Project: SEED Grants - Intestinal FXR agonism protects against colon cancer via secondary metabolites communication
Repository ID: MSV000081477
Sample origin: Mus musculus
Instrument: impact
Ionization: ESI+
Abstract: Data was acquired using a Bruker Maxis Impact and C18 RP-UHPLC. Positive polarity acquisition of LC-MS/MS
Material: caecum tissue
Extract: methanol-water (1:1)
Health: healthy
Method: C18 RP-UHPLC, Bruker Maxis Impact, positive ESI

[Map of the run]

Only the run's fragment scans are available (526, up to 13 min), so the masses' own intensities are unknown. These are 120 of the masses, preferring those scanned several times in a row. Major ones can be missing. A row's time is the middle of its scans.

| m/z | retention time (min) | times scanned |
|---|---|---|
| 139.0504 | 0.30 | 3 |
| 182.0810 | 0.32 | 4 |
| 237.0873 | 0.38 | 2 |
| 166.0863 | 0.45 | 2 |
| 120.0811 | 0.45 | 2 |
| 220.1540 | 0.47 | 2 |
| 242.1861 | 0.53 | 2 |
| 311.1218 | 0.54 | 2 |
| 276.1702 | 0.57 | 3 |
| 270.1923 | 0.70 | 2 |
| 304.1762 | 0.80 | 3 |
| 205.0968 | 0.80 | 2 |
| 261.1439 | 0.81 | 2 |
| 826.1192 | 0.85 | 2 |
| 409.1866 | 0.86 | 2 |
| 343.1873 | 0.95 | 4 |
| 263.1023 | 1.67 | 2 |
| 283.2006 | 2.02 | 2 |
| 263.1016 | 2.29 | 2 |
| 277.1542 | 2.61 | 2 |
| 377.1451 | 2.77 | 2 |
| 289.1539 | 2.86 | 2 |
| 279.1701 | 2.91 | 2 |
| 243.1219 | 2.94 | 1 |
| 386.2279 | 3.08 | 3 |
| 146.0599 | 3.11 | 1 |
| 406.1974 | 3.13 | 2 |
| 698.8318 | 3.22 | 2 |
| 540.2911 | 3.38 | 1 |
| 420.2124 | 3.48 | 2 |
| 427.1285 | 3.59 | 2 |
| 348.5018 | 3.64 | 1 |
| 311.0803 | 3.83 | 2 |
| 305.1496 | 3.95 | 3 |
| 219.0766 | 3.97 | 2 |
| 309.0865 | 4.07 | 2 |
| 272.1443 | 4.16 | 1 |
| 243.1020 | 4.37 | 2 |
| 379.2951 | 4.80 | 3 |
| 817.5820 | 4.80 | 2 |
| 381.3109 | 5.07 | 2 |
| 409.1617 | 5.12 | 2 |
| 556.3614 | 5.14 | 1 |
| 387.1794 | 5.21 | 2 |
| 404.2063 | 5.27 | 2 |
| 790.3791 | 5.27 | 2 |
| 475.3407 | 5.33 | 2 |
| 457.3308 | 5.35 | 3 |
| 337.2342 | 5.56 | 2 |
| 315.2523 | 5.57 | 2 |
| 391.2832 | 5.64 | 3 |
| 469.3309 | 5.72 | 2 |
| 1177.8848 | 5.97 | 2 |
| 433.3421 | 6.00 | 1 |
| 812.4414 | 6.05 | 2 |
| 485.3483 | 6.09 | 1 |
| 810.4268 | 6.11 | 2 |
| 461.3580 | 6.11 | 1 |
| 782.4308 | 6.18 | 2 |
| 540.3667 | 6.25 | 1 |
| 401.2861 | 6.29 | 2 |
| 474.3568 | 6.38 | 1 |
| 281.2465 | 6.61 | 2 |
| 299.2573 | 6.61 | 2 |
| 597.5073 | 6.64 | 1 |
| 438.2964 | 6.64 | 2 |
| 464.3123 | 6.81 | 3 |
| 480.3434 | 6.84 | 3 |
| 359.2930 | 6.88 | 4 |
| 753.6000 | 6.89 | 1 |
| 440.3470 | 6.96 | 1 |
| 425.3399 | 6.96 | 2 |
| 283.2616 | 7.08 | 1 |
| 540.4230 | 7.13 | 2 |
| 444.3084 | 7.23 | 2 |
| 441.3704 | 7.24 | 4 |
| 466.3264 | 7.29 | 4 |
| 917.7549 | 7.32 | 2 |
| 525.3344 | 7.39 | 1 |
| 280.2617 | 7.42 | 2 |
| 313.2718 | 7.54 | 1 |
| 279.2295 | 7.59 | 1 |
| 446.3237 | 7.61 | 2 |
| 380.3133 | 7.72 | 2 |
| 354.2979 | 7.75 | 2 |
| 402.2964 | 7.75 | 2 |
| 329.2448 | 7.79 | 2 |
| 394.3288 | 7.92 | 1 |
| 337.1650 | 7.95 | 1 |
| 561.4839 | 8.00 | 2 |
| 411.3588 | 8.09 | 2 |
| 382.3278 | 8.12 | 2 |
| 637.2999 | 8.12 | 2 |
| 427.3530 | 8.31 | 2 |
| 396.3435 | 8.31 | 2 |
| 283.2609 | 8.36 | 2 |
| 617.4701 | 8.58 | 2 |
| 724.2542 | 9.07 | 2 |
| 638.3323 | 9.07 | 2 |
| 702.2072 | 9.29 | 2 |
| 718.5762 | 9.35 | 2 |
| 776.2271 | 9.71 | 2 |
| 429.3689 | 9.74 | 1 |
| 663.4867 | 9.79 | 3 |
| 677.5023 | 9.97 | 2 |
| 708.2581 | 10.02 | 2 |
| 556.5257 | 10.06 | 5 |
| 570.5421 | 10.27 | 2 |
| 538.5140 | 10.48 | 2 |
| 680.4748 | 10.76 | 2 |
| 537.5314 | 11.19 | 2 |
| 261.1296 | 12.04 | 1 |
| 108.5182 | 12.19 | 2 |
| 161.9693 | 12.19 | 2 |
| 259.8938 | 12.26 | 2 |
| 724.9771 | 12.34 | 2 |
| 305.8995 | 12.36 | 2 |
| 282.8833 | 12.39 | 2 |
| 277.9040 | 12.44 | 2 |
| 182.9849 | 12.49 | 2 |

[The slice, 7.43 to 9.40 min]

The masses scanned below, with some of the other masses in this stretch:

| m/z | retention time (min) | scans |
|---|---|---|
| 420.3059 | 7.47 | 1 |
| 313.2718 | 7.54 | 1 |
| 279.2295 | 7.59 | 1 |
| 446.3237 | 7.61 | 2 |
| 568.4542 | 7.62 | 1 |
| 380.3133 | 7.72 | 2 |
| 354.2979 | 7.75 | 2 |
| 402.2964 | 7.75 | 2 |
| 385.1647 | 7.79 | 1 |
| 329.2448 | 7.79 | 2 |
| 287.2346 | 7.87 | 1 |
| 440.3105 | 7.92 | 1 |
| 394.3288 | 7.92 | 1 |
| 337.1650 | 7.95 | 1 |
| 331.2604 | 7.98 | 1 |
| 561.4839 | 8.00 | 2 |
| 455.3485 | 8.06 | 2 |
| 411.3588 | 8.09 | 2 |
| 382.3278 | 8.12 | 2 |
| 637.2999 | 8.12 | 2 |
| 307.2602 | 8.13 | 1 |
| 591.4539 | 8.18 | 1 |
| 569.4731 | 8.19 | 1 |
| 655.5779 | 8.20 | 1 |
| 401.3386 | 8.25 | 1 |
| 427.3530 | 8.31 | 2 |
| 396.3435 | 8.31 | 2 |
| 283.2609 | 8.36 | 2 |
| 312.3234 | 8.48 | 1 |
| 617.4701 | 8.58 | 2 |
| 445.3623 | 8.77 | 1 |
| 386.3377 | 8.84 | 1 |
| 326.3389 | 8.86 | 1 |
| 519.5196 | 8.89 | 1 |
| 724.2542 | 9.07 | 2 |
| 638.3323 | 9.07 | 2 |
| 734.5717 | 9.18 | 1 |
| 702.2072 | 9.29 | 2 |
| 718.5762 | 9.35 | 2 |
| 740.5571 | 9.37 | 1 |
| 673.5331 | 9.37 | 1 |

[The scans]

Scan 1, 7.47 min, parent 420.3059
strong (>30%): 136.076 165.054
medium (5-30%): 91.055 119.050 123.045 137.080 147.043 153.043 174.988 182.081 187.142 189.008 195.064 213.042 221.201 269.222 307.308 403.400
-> [M+H]+ of C25H41NO4; a weak lead is Tyr-C16:0, CCCCCCCCCCCCCCCC(=O)NC(Cc1ccc(O)cc1)C(=O)O or something close to it. (p = 0.63).
Peak assignments:
91.055 = C7H7+
119.050 = C8H7O+
123.045 = C7H7O2+
136.076 = C8H10NO+
147.043 = C9H7O2+
165.054 = C9H9O3+
182.081 = C9H12NO3+
195.064 = C10H11O4+
Structure candidates for C25H41NO4 [M+H]+, most likely first:
0.45 Tyr-C16:0, CCCCCCCCCCCCCCCC(=O)NC(Cc1ccc(O)cc1)C(=O)O
0.55 none of these

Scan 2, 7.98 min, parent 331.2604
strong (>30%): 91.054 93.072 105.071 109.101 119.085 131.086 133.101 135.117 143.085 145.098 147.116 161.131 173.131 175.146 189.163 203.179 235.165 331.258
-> Low-mass fragments fit 131.086 C10H11+. Ranked ion formulas (unconfirmed): C22H35O2+ 0.41. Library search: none.

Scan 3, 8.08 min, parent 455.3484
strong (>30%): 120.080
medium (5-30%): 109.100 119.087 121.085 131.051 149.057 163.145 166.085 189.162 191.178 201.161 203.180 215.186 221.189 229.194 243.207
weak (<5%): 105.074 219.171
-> Ranked ion formulas (unconfirmed): C25H47N2O5+ 0.14. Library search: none.

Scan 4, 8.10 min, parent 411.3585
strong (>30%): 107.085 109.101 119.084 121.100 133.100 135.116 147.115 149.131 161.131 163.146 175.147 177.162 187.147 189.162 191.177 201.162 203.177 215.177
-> Likely formula C29H46O ([M+H]+, ion C29H47O+). (p = 0.83).
Peak assignments:
107.085 = C8H11+
109.101 = C8H13+
119.084 = C9H11+
121.100 = C9H13+
133.100 = C10H13+
135.116 = C10H15+
147.115 = C11H15+
149.131 = C11H17+
161.131 = C12H17+
163.146 = C12H19+
175.147 = C13H19+
177.162 = C13H21+
187.147 = C14H19+
189.162 = C14H21+
191.177 = C14H23+
201.162 = C15H21+
215.177 = C16H23+
Structure candidates for C29H46O [M+H]+, most likely first:
0.29 CC1(C)CCC2CCC3(C)C(=CCC4C5(C)CCC(=O)C(C)(C)C5CCC43C)C2C1
0.03 CC1CCC2(C)CCC3(C)C(=CCC4C5(C)CCC(=O)C(C)C5CCC43C)C2C1C
0.68 none of these

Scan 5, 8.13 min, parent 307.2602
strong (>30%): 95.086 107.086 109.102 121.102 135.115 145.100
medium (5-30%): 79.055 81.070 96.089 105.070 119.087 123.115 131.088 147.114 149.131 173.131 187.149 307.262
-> Likely formula C20H34O2 ([M+H]+, ion C20H35O2+). (p = 0.91).
Peak assignments:
79.055 = C6H7+
81.070 = C6H9+
95.086 = C7H11+
105.070 = C8H9+
107.086 = C8H11+
109.102 = C8H13+
119.087 = C9H11+
121.102 = C9H13+
123.115 = C9H15+
135.115 = C10H15+
145.100 = C11H13+
149.131 = C11H17+
307.262 = precursor

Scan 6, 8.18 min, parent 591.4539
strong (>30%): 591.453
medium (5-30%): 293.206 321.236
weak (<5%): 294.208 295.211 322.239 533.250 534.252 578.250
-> Ranked ion formulas (unconfirmed): C31H63N2O8+ 0.09. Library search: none.

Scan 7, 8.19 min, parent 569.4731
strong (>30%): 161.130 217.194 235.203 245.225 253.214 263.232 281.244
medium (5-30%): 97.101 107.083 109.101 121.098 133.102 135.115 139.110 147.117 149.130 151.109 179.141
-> Low-mass fragments fit 97.101 C7H13+. No confident formula. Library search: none.

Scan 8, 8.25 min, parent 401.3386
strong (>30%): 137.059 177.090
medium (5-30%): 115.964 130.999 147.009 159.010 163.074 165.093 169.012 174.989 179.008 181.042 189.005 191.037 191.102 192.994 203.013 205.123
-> Tentative composition C27H45O2+. (p = 0.78).
Peak assignments:
137.059 = C8H9O2+
163.074 = C10H11O2+
177.090 = C11H13O2+
205.123 = C13H17O2+
Structure candidates for C27H44O2 [M+H]+, most likely first:
0.16 CC(C)=CCCC(C)CCCC(C)CCCC1(C)CCc2cc(O)cc(C)c2O1
0.04 CC(=CCCC1(C)CCc2cc(O)cc(C)c2O1)CCCC(C)CCCC(C)C
0.03 CC(=CCCC(C)CCCC1(C)CCc2cc(O)cc(C)c2O1)CCCC(C)C
0.77 none of these

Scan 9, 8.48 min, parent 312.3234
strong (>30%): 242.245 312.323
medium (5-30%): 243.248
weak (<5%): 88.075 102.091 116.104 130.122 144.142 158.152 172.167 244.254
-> Likely formula C20H41NO ([M+H]+, ion C20H42NO+). A better scan would help confirm this. (p = 0.78).
Peak assignments:
102.091 = C5H12NO+
242.245 = C15H32NO+
312.323 = precursor

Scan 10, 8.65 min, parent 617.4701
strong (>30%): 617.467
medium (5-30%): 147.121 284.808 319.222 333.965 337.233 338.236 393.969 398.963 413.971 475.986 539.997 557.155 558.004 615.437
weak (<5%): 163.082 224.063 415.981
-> Tentative composition C36H66NaO6+. A better scan would help confirm this.

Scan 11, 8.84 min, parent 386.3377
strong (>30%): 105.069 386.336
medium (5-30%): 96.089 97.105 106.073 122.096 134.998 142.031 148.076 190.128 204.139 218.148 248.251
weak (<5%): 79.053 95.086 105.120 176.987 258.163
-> A weak lead: FA 18:1 amide of phenethylamine, C26H43NO, [M+H]+. (p = 0.50).
Peak assignments:
79.053 = C6H7+
95.086 = C7H11+
105.069 = C8H9+
122.096 = C8H12N+
148.076 = C9H10NO+
204.139 = C13H18NO+

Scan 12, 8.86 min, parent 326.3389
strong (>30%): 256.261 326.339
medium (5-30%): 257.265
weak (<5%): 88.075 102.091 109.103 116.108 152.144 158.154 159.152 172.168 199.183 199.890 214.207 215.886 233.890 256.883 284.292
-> Likely formula C21H43NO ([M+H]+, ion C21H44NO+). (p = 0.99). Class: Fatty Acyls.
Peak assignments:
256.261 = C16H34NO+
326.339 = precursor
Structure candidates for C21H43NO [M+H]+, most likely first:
0.16 amylamine-C16:0, CCCCCCCCCCCCCCCC(=O)NCCCCC
0.10 N-(3-methylbutyl)hexadecanamide, CCCCCCCCCCCCCCCC(=O)NCCC(C)C
0.06 CCCCCCCCCCCCCCCC(=O)NCC(C)CC (in silico)
0.68 none of these

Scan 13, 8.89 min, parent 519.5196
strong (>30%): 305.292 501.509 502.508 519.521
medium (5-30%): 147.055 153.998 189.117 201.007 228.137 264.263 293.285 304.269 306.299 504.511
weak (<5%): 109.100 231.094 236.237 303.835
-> Likely inorganic or metal-containing ion. (p = 0.80)

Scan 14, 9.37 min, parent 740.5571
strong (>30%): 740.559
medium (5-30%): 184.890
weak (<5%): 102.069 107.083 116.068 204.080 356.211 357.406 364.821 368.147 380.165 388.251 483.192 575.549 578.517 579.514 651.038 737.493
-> Tentative composition C40H79NNaO9+. A better scan would help confirm this.

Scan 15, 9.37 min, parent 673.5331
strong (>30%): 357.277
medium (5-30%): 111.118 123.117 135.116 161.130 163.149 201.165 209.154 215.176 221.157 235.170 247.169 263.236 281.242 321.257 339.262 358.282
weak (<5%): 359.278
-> Likely CCCCCCCCC=CCCCCCCCC(=O)OC1CCC2(C)C(C1)CC(O)C1C2CC(O)C2(C)C(C(C)CCC(=O)O)CCC12 or a close isomer (C42H72O6, [M+H]+). A better scan would help confirm this. (p = 0.71).
Peak assignments:
111.118 = C8H15+
123.117 = C9H15+
135.116 = C10H15+
163.149 = C12H19+
201.165 = C15H21+
209.154 = C13H21O2+
235.170 = C15H23O2+
247.169 = C16H23O2+
263.236 = C18H31O+
321.257 = C24H33+
357.277 = C24H37O2+

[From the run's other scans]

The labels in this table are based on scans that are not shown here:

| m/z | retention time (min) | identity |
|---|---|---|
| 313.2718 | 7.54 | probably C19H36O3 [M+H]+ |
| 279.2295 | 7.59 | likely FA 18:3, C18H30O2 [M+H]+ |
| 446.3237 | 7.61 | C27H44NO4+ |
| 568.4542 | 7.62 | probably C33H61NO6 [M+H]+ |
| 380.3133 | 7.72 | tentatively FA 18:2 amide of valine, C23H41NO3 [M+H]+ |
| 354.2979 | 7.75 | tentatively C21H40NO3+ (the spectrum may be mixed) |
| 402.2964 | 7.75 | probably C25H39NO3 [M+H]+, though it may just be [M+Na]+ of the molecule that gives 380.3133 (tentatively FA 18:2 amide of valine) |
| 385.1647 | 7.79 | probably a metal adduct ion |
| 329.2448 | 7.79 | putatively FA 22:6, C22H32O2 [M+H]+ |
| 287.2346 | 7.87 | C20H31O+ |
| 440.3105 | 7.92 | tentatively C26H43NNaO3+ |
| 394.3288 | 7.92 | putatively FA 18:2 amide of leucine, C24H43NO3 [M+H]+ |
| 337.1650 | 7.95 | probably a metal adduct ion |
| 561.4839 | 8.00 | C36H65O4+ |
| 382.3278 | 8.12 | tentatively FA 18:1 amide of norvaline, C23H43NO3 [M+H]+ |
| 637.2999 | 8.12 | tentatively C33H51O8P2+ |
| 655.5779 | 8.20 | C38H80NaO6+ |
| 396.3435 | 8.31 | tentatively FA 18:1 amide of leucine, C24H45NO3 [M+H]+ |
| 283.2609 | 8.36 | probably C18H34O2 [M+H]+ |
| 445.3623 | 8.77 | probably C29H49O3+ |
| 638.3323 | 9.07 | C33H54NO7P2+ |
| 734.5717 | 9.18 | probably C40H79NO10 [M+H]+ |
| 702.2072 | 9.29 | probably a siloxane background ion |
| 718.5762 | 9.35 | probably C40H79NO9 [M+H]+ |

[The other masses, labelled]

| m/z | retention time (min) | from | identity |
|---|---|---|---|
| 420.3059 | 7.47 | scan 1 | tentatively Tyr-C16:0 or an isomer, C25H41NO4 [M+H]+ |
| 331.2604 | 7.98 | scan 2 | unlabelled |
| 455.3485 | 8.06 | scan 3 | unlabelled |
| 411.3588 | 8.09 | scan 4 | probably C29H46O [M+H]+ |
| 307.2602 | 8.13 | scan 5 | probably C20H34O2 [M+H]+ |
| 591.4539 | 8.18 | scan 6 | unlabelled |
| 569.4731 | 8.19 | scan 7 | unlabelled |
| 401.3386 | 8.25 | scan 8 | tentatively C27H45O2+ |
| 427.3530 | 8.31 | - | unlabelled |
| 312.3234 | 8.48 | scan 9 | probably C20H41NO [M+H]+ |
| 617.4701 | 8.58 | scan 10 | tentatively C36H66NaO6+ |
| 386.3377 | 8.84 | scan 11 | tentatively FA 18:1 amide of phenethylamine, C26H43NO [M+H]+ |
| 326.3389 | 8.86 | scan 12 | probably C21H43NO [M+H]+ |
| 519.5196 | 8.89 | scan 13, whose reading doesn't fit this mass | unlabelled |
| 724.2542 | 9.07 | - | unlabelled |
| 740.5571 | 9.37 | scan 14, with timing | probably [M+Na]+ of the molecule that gives 718.5762 (C40H79NO9) |
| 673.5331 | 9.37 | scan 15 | likely CCCCCCCCC=CCCCCCCCC(=O)OC1CCC2(C)C(C1)CC(O)C1C2CC(O)C2(C)C(C(C)CCC(=O)O)CCC12 or an isomer, C42H72O6 [M+H]+ |

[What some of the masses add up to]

- At 9.35 min, 2 masses probably come from one molecule, C40H79NO9: 718.5762 [M+H]+ and 740.5571 [M+Na]+.